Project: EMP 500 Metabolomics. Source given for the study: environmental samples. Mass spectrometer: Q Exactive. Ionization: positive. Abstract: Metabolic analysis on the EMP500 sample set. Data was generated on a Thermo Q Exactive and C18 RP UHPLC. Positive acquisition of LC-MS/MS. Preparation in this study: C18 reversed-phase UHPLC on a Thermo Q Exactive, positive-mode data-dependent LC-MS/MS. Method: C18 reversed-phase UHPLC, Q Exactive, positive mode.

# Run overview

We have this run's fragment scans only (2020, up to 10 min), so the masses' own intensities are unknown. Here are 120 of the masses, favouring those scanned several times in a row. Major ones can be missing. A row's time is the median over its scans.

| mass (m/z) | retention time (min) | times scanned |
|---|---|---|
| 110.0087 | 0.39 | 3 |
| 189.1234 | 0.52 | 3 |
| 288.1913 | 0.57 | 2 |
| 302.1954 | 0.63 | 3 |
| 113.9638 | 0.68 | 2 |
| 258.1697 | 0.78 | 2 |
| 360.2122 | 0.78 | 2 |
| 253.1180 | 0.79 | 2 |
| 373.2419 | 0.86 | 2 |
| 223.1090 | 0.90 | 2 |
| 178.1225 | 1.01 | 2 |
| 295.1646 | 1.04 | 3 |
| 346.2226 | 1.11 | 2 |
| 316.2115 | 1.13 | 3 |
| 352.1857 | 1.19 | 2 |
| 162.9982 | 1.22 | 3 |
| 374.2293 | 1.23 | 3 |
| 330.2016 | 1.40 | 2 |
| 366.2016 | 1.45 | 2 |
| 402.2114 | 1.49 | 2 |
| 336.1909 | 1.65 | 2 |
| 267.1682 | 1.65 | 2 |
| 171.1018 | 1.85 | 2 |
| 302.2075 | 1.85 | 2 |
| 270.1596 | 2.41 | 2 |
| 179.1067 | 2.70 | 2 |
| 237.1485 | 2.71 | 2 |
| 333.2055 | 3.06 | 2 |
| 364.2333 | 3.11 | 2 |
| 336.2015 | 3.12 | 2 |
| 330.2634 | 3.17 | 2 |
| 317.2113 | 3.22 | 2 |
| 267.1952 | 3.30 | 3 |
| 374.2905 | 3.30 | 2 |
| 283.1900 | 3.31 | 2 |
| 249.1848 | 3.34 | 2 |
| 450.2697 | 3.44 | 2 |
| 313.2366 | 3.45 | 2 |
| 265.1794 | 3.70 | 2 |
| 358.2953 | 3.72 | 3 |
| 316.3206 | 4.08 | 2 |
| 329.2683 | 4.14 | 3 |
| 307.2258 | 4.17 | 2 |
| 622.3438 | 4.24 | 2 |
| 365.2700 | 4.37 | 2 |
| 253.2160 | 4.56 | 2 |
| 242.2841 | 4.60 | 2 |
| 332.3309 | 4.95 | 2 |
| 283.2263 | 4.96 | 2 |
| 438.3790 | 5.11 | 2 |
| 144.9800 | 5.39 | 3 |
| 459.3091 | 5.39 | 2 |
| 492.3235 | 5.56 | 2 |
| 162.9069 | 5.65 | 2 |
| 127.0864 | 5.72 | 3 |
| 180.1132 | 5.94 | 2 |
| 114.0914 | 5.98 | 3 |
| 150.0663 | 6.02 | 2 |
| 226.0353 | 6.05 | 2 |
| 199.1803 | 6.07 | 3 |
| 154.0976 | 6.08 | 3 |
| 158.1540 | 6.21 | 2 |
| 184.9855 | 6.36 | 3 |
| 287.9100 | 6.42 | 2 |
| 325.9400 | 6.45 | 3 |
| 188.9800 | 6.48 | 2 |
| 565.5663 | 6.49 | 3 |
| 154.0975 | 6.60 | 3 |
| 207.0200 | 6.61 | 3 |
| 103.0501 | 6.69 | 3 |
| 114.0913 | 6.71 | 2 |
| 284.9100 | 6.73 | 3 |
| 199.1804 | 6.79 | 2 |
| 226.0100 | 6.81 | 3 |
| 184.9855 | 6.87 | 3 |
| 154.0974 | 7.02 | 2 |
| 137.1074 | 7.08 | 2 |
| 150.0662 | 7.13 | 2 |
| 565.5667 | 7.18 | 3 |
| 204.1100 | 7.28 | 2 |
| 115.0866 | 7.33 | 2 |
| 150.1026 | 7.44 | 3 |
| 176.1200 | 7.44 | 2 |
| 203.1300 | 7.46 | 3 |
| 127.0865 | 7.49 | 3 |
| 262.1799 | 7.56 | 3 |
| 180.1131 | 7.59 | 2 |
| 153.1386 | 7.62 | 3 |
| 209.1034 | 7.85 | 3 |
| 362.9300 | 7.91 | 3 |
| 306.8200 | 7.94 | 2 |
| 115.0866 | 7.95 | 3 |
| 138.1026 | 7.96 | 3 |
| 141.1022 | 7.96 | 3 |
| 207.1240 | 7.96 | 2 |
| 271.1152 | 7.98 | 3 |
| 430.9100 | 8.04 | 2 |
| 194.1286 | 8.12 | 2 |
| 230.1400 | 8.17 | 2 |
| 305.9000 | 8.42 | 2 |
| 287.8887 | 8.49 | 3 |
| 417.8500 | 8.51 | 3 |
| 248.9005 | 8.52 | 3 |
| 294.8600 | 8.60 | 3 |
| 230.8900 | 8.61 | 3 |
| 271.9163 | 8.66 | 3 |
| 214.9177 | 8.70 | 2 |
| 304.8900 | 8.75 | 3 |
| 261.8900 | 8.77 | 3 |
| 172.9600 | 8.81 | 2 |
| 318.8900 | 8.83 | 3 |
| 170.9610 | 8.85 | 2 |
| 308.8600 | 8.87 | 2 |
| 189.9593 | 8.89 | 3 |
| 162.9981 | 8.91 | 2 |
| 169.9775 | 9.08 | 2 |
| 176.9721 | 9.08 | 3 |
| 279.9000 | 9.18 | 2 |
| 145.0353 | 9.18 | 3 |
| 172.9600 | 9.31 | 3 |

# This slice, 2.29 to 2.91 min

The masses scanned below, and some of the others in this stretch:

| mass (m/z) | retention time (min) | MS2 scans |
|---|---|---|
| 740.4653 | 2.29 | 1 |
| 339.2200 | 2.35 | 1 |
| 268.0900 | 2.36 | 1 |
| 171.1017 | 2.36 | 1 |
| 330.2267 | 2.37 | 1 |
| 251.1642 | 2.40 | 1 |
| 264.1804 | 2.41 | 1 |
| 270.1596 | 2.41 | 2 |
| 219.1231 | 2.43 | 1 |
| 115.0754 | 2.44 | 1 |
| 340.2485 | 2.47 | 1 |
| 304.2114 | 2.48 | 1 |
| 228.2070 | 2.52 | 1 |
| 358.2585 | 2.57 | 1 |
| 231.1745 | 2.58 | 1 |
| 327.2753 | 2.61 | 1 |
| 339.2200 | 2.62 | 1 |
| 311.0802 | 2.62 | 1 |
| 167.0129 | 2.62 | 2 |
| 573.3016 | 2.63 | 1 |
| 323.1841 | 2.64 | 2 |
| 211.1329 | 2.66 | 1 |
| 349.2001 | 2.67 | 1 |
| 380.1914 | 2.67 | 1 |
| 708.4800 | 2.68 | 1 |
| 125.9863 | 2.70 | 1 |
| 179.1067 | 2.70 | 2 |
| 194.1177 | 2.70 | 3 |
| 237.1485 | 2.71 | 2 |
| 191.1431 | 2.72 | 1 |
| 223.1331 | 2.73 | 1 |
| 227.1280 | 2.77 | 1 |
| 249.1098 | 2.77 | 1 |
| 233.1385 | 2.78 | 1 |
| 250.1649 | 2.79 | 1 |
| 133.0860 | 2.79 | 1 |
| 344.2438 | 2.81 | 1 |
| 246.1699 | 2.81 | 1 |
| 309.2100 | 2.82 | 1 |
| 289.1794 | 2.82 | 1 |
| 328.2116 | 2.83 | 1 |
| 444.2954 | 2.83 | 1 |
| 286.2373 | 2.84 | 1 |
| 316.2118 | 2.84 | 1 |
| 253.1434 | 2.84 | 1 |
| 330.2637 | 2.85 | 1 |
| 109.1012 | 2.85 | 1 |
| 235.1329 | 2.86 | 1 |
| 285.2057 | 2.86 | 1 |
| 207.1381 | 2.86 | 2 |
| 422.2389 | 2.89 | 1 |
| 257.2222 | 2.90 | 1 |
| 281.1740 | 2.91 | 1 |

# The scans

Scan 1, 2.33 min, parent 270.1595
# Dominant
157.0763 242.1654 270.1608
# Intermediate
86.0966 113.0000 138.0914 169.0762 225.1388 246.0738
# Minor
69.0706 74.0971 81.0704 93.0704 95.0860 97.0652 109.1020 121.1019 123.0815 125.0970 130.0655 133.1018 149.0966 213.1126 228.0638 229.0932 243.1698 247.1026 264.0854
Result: Ion formula C16H20N3O+; adduct and structure open.
Assigned peaks: 69.0706: C5H9+ | 74.0971: C4H12N+ | 81.0704: C6H9+ | 86.0966: C5H12N+ | 93.0704: C7H9+ | 95.0860: C7H11+ | 97.0652: C6H9O+ | 109.1020: C8H13+ | 121.1019: C9H13+ | 123.0815: C8H11O+ | 125.0970: C8H13O+ | 130.0655: C9H8N+ | 133.1018: C10H13+ | 138.0914: C8H12NO+ | 149.0966: C10H13O+ | 157.0763: C10H9N2+ | 169.0762: C11H9N2+ | 225.1388: C15H17N2+ loss of CH3NO | 242.1654: C15H20N3+ loss of CO | 270.1608: C16H20N3O+ (precursor)

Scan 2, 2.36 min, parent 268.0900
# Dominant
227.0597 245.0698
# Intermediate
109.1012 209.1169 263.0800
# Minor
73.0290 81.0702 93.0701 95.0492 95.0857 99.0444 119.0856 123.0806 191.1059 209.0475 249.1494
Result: Low-mass fragments fit 99.0444 C5H7O2+, 73.0290 C3H5O2+.

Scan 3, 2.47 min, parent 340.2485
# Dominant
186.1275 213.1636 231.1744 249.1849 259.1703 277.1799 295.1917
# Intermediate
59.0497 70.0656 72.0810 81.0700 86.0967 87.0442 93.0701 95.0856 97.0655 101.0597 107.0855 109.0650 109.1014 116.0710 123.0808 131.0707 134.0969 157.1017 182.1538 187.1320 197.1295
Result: Tentative composition C19H34NO4+.
Assigned peaks: 59.0497: C3H7O+ | 70.0656: C4H8N+ | 72.0810: C4H10N+ | 81.0700: C6H9+ | 86.0967: C5H12N+ | 87.0442: C4H7O2+ | 93.0701: C7H9+ | 95.0856: C7H11+ | 97.0655: C6H9O+ | 101.0597: C5H9O2+ | 107.0855: C8H11+ | 109.0650: C7H9O+ | 109.1014: C8H13+ | 116.0710: C5H10NO2+ | 123.0808: C8H11O+ | 131.0707: C6H11O3+ | 134.0969: C9H12N+ | 157.1017: C12H13+ | 182.1538: C11H20NO+ | 186.1275: C13H16N+ | 213.1636: C16H21+ | 231.1744: C16H23O+ | 249.1849: C16H25O2+ loss of C3H9NO2 | 259.1703: C17H23O2+ | 277.1799: C17H25O3+ | 295.1917: C17H27O4+ loss of C2H7N

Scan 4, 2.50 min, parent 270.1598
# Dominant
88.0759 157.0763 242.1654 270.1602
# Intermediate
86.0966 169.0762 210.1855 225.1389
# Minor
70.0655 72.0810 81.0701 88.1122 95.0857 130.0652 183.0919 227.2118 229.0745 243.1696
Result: Tentative composition C16H20N3O+. This scan alone may not settle the call.
Assigned peaks: 70.0655: C4H8N+ | 72.0810: C4H10N+ | 81.0701: C6H9+ | 86.0966: C5H12N+ | 88.0759: C4H10NO+ | 88.1122: C5H14N+ | 95.0857: C7H11+ | 130.0652: C9H8N+ | 157.0763: C10H9N2+ | 169.0762: C11H9N2+ | 183.0919: C12H11N2+ loss of C4H9NO | 225.1389: C15H17N2+ loss of CH3NO | 242.1654: C15H20N3+ loss of CO | 270.1602: C16H20N3O+ (precursor)

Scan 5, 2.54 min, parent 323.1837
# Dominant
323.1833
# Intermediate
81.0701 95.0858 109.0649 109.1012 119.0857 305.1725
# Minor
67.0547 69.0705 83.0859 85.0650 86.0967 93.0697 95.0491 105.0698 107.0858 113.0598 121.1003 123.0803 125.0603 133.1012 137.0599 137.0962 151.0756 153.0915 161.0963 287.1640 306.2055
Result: Mass differences fit H2O to 305.1725, 2 H2O to 287.1640. Low-mass fragments fit 133.1012 C10H13+, 125.0603 C7H9O2+, 119.0857 C9H11+, 109.1012 C8H13+, 107.0858 C8H11+, 105.0698 C8H9+, 95.0858 C7H11+, 93.0697 C7H9+, 86.0967 C5H12N+, 83.0859 C6H11+, 81.0701 C6H9+, 69.0705 C5H9+, 67.0547 C5H7+.

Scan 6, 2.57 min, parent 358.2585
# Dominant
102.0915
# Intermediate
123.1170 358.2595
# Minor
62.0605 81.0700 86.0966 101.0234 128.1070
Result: Tentative composition C19H36NO5+.
Possible structures for C19H35NO5 [M+H]+ (probability): CCCCOC(=O)CCC(=O)OC1CC(C)(C)N(CCO)C(C)(C)C1 (in silico) (0.12) | none of these (0.88)
Assigned peaks: 62.0605: C2H8NO+ | 81.0700: C6H9+ | 86.0966: C5H12N+ | 101.0234: C4H5O3+ | 102.0915: C5H12NO+ | 123.1170: C9H15+ | 128.1070: C7H14NO+ | 358.2595: C19H36NO5+ (precursor)

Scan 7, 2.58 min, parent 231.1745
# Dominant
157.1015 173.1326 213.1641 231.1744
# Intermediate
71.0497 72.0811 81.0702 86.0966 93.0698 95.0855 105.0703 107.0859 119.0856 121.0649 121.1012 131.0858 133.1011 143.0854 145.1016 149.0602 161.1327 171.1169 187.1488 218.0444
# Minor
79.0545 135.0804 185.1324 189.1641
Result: Mass differences fit H2O to 213.1641. Low-mass fragments fit 173.1326 C13H17+, 171.1169 C13H15+, 161.1327 C12H17+, 157.1015 C12H13+, 145.1016 C11H13+, 143.0854 C11H11+, 133.1011 C10H13+, 131.0858 C10H11+, 121.1012 C9H13+, 119.0856 C9H11+, 107.0859 C8H11+, 105.0703 C8H9+, 95.0855 C7H11+, 93.0698 C7H9+, 81.0702 C6H9+, 79.0545 C6H7+, 71.0497 C4H7O+.

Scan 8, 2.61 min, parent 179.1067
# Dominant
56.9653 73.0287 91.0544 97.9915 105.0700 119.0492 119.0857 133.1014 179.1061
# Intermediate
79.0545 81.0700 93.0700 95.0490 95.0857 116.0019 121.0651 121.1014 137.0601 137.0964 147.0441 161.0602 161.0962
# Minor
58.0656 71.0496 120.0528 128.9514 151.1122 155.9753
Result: Ion formula C11H15O2+; adduct and structure open.
Assigned peaks: 71.0496: C4H7O+ | 73.0287: C3H5O2+ | 79.0545: C6H7+ | 81.0700: C6H9+ loss of C5H6O2 | 91.0544: C7H7+ loss of C4H8O2 | 93.0700: C7H9+ loss of C4H6O2 | 95.0490: C6H7O+ loss of C5H8O | 95.0857: C7H11+ loss of C4H4O2 | 105.0700: C8H9+ loss of C3H6O2 | 119.0492: C8H7O+ loss of C3H8O | 119.0857: C9H11+ loss of C2H4O2 | 121.0651: C8H9O+ loss of C3H6O | 121.1014: C9H13+ loss of C2H2O2 | 133.1014: C10H13+ loss of CH2O2 | 137.0601: C8H9O2+ loss of C3H6 | 137.0964: C9H13O+ loss of C2H2O | 151.1122: C10H15O+ loss of CO | 161.0962: C11H13O+ loss of H2O | 179.1061: C11H15O2+ (precursor)

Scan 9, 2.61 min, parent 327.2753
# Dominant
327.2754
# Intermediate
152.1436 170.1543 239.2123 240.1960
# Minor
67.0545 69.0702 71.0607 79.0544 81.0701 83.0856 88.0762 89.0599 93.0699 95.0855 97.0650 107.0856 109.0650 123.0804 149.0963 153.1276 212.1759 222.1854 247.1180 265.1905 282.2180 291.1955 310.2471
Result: C17H35N4O2+; most likely C17H34N4O2 as [M+H]+. No structure assigned.
Assigned peaks: 67.0545: C5H7+ | 69.0702: C5H9+ | 71.0607: C3H7N2+ | 79.0544: C6H7+ | 81.0701: C6H9+ | 83.0856: C6H11+ | 88.0762: C4H10NO+ | 93.0699: C7H9+ | 95.0855: C7H11+ | 97.0650: C6H9O+ | 107.0856: C8H11+ | 109.0650: C7H9O+ | 123.0804: C8H11O+ | 149.0963: C10H13O+ | 152.1436: C10H18N+ | 153.1276: C10H17O+ | 170.1543: C10H20NO+ | 212.1759: C11H22N3O+ | 222.1854: C14H24NO+ | 239.2123: C14H27N2O+ loss of C3H8N2O | 240.1960: C14H26NO2+ loss of C3H9N3 | 282.2180: C15H28N3O2+ loss of C2H7N | 327.2754: C17H35N4O2+ (precursor)

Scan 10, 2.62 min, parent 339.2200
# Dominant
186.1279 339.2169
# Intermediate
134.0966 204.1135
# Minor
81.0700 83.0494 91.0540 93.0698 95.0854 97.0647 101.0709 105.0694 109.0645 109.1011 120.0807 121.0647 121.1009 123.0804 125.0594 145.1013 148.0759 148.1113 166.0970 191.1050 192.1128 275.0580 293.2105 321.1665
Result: Low-mass fragments fit 166.0970 C8H12N3O+, 145.1013 C11H13+, 134.0966 C9H12N+, 121.1009 C9H13+, 120.0807 C8H10N+, 109.1011 C8H13+, 105.0694 C8H9+, 101.0709 C4H9N2O+, 95.0854 C7H11+, 93.0698 C7H9+, 91.0540 C7H7+, 81.0700 C6H9+.

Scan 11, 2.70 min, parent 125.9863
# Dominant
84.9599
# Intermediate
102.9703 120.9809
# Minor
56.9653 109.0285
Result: Probably not a sample metabolite as such: calcium adduct ion, CaC3H4NO2+.

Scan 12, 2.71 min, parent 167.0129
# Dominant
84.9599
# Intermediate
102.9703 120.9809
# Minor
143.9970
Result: Reads as inorganic or metal-containing ion.

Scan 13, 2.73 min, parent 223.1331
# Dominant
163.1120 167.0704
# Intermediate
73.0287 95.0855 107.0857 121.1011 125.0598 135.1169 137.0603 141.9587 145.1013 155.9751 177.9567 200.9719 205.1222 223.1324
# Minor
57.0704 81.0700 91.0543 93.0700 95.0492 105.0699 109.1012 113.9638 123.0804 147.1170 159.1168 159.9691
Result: C13H19O3+; most likely C13H18O3 as [M+H]+. No structure assigned.
Assigned peaks: 57.0704: C4H9+ | 73.0287: C3H5O2+ | 81.0700: C6H9+ | 91.0543: C7H7+ | 93.0700: C7H9+ | 95.0492: C6H7O+ | 95.0855: C7H11+ | 105.0699: C8H9+ | 107.0857: C8H11+ | 109.1012: C8H13+ | 121.1011: C9H13+ | 123.0804: C8H11O+ | 125.0598: C7H9O2+ loss of C6H10O | 135.1169: C10H15+ loss of C3H4O3 | 137.0603: C8H9O2+ loss of C5H10O | 145.1013: C11H13+ loss of C2H6O3 | 147.1170: C11H15+ loss of C2H4O3 | 159.1168: C12H15+ loss of CH2O2 + H2O | 163.1120: C11H15O+ loss of C2H4O2 | 167.0704: C9H11O3+ loss of C4H8 | 205.1222: C13H17O2+ loss of H2O | 223.1324: C13H19O3+ (precursor)

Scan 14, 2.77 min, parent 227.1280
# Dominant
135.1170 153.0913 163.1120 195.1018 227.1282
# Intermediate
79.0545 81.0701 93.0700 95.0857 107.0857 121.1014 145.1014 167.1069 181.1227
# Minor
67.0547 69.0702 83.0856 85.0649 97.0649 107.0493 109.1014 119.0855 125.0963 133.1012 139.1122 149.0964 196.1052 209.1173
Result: C12H19O4+; most likely C12H18O4 as [M+H]+. No structure assigned.
Assigned peaks: 67.0547: C5H7+ | 69.0702: C5H9+ | 79.0545: C6H7+ | 81.0701: C6H9+ | 83.0856: C6H11+ | 85.0649: C5H9O+ | 93.0700: C7H9+ | 95.0857: C7H11+ | 97.0649: C6H9O+ | 107.0493: C7H7O+ | 107.0857: C8H11+ | 109.1014: C8H13+ | 119.0855: C9H11+ | 121.1014: C9H13+ | 125.0963: C8H13O+ | 133.1012: C10H13+ loss of C2H6O4 | 135.1170: C10H15+ loss of C2H4O4 | 139.1122: C9H15O+ loss of C3H4O3 | 145.1014: C11H13+ | 149.0964: C10H13O+ loss of C2H6O3 | 153.0913: C9H13O2+ loss of C3H6O2 | 163.1120: C11H15O+ loss of CH2O2 + H2O | 167.1069: C10H15O2+ loss of C2H4O2 | 181.1227: C11H17O2+ loss of CH2O2 | 195.1018: C11H15O3+ loss of CH4O | 209.1173: C12H17O3+ loss of H2O | 227.1282: C12H19O4+ (precursor)

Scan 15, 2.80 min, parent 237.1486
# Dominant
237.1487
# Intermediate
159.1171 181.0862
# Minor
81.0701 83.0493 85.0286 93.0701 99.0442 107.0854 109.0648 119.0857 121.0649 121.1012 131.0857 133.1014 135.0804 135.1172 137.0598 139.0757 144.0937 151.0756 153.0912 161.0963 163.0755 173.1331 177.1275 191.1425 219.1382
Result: C14H21O3+; most likely C14H20O3 as [M+H]+. No structure assigned.
Assigned peaks: 81.0701: C6H9+ | 83.0493: C5H7O+ | 85.0286: C4H5O2+ | 93.0701: C7H9+ | 99.0442: C5H7O2+ | 107.0854: C8H11+ | 109.0648: C7H9O+ | 119.0857: C9H11+ | 121.0649: C8H9O+ | 121.1012: C9H13+ | 131.0857: C10H11+ | 133.1014: C10H13+ | 135.0804: C9H11O+ | 135.1172: C10H15+ | 137.0598: C8H9O2+ | 139.0757: C8H11O2+ loss of C6H10O | 151.0756: C9H11O2+ loss of C5H10O | 153.0912: C9H13O2+ loss of C5H8O | 159.1171: C12H15+ loss of C2H6O3 | 161.0963: C11H13O+ loss of C3H8O2 | 163.0755: C10H11O2+ loss of C4H10O | 173.1331: C13H17+ loss of CH2O2 + H2O | 177.1275: C12H17O+ loss of C2H4O2 | 181.0862: C10H13O3+ loss of C4H8 | 191.1425: C13H19O+ loss of CH2O2 | 219.1382: C14H19O2+ loss of H2O | 237.1487: C14H21O3+ (precursor)

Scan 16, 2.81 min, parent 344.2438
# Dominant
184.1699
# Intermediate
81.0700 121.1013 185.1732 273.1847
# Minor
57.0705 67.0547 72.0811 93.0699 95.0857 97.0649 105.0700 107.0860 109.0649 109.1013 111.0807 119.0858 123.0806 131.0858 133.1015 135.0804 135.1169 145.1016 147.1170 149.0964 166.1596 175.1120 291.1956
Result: Tentative composition C18H34NO5+. This scan alone may not settle the call.
Assigned peaks: 57.0705: C4H9+ | 67.0547: C5H7+ | 72.0811: C4H10N+ | 81.0700: C6H9+ | 93.0699: C7H9+ | 95.0857: C7H11+ | 97.0649: C6H9O+ | 105.0700: C8H9+ | 107.0860: C8H11+ | 109.0649: C7H9O+ | 109.1013: C8H13+ | 111.0807: C7H11O+ | 119.0858: C9H11+ | 121.1013: C9H13+ | 123.0806: C8H11O+ | 131.0858: C10H11+ | 133.1015: C10H13+ | 135.0804: C9H11O+ | 135.1169: C10H15+ | 145.1016: C11H13+ | 147.1170: C11H15+ | 149.0964: C10H13O+ | 166.1596: C11H20N+ | 175.1120: C12H15O+ | 184.1699: C11H22NO+ | 273.1847: C18H25O2+ | 291.1956: C18H27O3+ loss of 2 H2O + NH3

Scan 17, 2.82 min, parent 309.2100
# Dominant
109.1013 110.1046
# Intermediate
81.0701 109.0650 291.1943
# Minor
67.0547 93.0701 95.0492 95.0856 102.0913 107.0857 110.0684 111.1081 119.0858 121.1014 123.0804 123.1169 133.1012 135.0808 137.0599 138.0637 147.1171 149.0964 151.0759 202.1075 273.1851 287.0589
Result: Low-mass fragments fit 123.1169 C9H15+, 121.1014 C9H13+, 119.0858 C9H11+, 109.1013 C8H13+, 107.0857 C8H11+, 95.0856 C7H11+, 93.0701 C7H9+, 81.0701 C6H9+, 67.0547 C5H7+.

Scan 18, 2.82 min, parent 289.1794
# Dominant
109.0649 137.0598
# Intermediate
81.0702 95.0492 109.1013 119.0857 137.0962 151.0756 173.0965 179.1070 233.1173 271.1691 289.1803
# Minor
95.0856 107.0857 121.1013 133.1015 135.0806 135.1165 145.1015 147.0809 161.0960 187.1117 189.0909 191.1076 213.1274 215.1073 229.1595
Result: Ion formula C18H25O3+; adduct and structure open.
Assigned peaks: 81.0702: C6H9+ | 95.0492: C6H7O+ | 95.0856: C7H11+ | 107.0857: C8H11+ | 109.0649: C7H9O+ | 109.1013: C8H13+ | 119.0857: C9H11+ | 121.1013: C9H13+ | 133.1015: C10H13+ | 135.0806: C9H11O+ | 135.1165: C10H15+ | 137.0598: C8H9O2+ | 137.0962: C9H13O+ | 145.1015: C11H13+ | 147.0809: C10H11O+ | 151.0756: C9H11O2+ | 161.0960: C11H13O+ | 173.0965: C12H13O+ | 179.1070: C11H15O2+ | 187.1117: C13H15O+ | 189.0909: C12H13O2+ | 191.1076: C12H15O2+ loss of C6H10O | 213.1274: C15H17O+ loss of C3H8O2 | 215.1073: C14H15O2+ loss of C4H10O | 229.1595: C16H21O+ loss of C2H4O2 | 233.1173: C14H17O3+ loss of C4H8 | 271.1691: C18H23O2+ loss of H2O | 289.1803: C18H25O3+ (precursor)

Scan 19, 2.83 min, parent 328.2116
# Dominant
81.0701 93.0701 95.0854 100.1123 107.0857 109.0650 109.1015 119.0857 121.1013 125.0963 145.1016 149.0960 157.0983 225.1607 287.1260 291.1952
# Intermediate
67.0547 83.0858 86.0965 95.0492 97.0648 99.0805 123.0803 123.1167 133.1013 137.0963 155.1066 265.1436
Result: Tentative composition C17H30NO5+.
Assigned peaks: 67.0547: C5H7+ | 81.0701: C6H9+ | 83.0858: C6H11+ | 86.0965: C5H12N+ | 93.0701: C7H9+ | 95.0492: C6H7O+ | 95.0854: C7H11+ | 97.0648: C6H9O+ | 99.0805: C6H11O+ | 100.1123: C6H14N+ | 107.0857: C8H11+ | 109.0650: C7H9O+ | 109.1015: C8H13+ | 119.0857: C9H11+ | 121.1013: C9H13+ | 123.0803: C8H11O+ | 123.1167: C9H15+ | 125.0963: C8H13O+ | 133.1013: C10H13+ | 137.0963: C9H13O+ | 145.1016: C11H13+ | 149.0960: C10H13O+ | 155.1066: C9H15O2+ | 265.1436: C15H21O4+

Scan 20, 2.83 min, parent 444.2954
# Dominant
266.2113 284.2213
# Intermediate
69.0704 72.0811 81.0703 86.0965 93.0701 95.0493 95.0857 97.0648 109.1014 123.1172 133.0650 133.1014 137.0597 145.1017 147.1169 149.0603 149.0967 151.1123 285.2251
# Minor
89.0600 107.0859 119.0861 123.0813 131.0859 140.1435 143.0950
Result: Tentative composition C23H42NO7+.
Assigned peaks: 69.0704: C5H9+ | 72.0811: C4H10N+ | 81.0703: C6H9+ | 86.0965: C5H12N+ | 89.0600: C4H9O2+ | 93.0701: C7H9+ | 95.0493: C6H7O+ | 95.0857: C7H11+ | 97.0648: C6H9O+ | 107.0859: C8H11+ | 109.1014: C8H13+ | 119.0861: C9H11+ | 123.0813: C8H11O+ | 123.1172: C9H15+ | 131.0859: C10H11+ | 133.0650: C9H9O+ | 133.1014: C10H13+ | 137.0597: C8H9O2+ | 140.1435: C9H18N+ | 145.1017: C11H13+ | 147.1169: C11H15+ | 149.0603: C9H9O2+ | 149.0967: C10H13O+ | 151.1123: C10H15O+ | 266.2113: C16H28NO2+ | 284.2213: C16H30NO3+

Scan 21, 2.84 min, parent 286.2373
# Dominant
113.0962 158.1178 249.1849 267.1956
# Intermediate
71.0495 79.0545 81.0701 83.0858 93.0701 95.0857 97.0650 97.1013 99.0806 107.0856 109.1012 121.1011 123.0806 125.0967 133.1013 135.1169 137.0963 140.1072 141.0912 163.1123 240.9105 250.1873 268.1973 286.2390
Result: Tentative composition C16H32NO3+.
Assigned peaks: 71.0495: C4H7O+ | 79.0545: C6H7+ | 81.0701: C6H9+ | 83.0858: C6H11+ | 93.0701: C7H9+ | 95.0857: C7H11+ | 97.0650: C6H9O+ | 97.1013: C7H13+ | 99.0806: C6H11O+ | 107.0856: C8H11+ | 109.1012: C8H13+ | 113.0962: C7H13O+ | 121.1011: C9H13+ | 123.0806: C8H11O+ | 125.0967: C8H13O+ | 133.1013: C10H13+ | 135.1169: C10H15+ | 137.0963: C9H13O+ | 140.1072: C8H14NO+ | 141.0912: C8H13O2+ | 158.1178: C8H16NO2+ | 286.2390: C16H32NO3+ (precursor)

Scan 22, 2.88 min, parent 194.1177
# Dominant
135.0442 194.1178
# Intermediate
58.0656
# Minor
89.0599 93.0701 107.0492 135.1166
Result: Ion formula C11H16NO2+; adduct and structure open.
Assigned peaks: 58.0656: C3H8N+ | 93.0701: C7H9+ | 107.0492: C7H7O+ loss of C4H9NO | 135.0442: C8H7O2+ loss of C3H9N | 135.1166: C10H15+ loss of CHNO2 | 194.1178: C11H16NO2+ (precursor)

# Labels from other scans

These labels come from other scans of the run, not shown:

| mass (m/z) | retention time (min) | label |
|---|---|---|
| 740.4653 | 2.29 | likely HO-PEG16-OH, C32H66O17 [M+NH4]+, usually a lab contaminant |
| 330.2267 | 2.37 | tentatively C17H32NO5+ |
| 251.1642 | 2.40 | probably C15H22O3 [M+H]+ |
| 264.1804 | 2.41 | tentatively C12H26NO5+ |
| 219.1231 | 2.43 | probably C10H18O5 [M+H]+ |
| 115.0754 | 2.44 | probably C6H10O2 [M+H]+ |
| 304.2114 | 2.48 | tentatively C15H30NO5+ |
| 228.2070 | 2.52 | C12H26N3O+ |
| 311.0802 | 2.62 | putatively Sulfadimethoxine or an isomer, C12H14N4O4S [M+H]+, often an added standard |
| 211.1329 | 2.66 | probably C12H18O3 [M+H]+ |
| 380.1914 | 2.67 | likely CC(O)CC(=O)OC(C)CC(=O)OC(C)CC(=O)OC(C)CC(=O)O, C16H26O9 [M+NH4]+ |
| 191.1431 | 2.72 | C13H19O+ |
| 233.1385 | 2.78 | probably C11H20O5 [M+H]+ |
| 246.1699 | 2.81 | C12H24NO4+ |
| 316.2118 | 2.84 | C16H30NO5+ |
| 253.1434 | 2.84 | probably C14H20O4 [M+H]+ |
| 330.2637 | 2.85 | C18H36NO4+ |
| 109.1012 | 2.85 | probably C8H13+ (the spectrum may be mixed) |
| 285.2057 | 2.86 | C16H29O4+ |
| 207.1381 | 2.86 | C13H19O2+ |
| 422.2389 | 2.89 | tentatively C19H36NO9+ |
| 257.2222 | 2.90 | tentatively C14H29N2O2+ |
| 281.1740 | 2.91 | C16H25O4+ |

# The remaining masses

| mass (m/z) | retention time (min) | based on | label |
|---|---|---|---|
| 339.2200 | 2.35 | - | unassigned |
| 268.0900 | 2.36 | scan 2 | unassigned |
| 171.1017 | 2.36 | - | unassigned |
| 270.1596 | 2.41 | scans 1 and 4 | C16H20N3O+ |
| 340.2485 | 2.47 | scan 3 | tentatively C19H34NO4+ |
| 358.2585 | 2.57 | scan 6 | tentatively C19H36NO5+ |
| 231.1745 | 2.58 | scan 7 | unassigned |
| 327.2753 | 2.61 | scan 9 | probably C17H34N4O2 [M+H]+ |
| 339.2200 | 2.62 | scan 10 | unassigned |
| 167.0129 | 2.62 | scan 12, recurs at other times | probably an inorganic or metal-containing ion (perhaps background, or a peak's tail) |
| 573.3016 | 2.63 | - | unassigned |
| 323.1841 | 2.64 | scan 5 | unassigned |
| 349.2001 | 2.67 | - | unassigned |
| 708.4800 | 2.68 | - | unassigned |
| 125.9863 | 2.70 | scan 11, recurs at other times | probably a calcium adduct ion (perhaps background, or a peak's tail) |
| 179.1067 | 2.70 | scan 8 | C11H15O2+ |
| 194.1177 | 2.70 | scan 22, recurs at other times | C11H16NO2+ (perhaps background, or a peak's tail) |
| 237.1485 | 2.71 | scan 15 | probably C14H20O3 [M+H]+ |
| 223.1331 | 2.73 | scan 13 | probably C13H18O3 [M+H]+ |
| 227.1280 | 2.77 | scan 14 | probably C12H18O4 [M+H]+ |
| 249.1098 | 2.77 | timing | probably [M+Na]+ of the molecule that gives 227.1280 (C12H18O4) |
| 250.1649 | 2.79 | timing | probably [M+NH4]+ of the molecule that gives 233.1385 (C11H20O5) |
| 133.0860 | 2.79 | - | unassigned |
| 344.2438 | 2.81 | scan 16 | tentatively C18H34NO5+ |
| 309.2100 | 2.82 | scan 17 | unassigned |
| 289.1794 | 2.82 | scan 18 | C18H25O3+ |
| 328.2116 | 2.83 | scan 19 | tentatively C17H30NO5+ |
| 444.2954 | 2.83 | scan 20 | tentatively C23H42NO7+ |
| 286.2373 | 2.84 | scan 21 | tentatively C16H32NO3+ |
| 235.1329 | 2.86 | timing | probably [M+H-H2O]+ of the molecule that gives 253.1434 (C14H20O4) |

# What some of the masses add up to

- At 2.77 min, 2 masses probably come from one molecule, C12H18O4: 227.1280 [M+H]+ and 249.1098 [M+Na]+.
- At 2.78 min, 2 masses probably come from one molecule, C11H20O5: 233.1385 [M+H]+ and 250.1649 [M+NH4]+.
- At 2.84 min, 2 masses probably come from one molecule, C14H20O4: 253.1434 [M+H]+ and 235.1329 [M+H-H2O]+.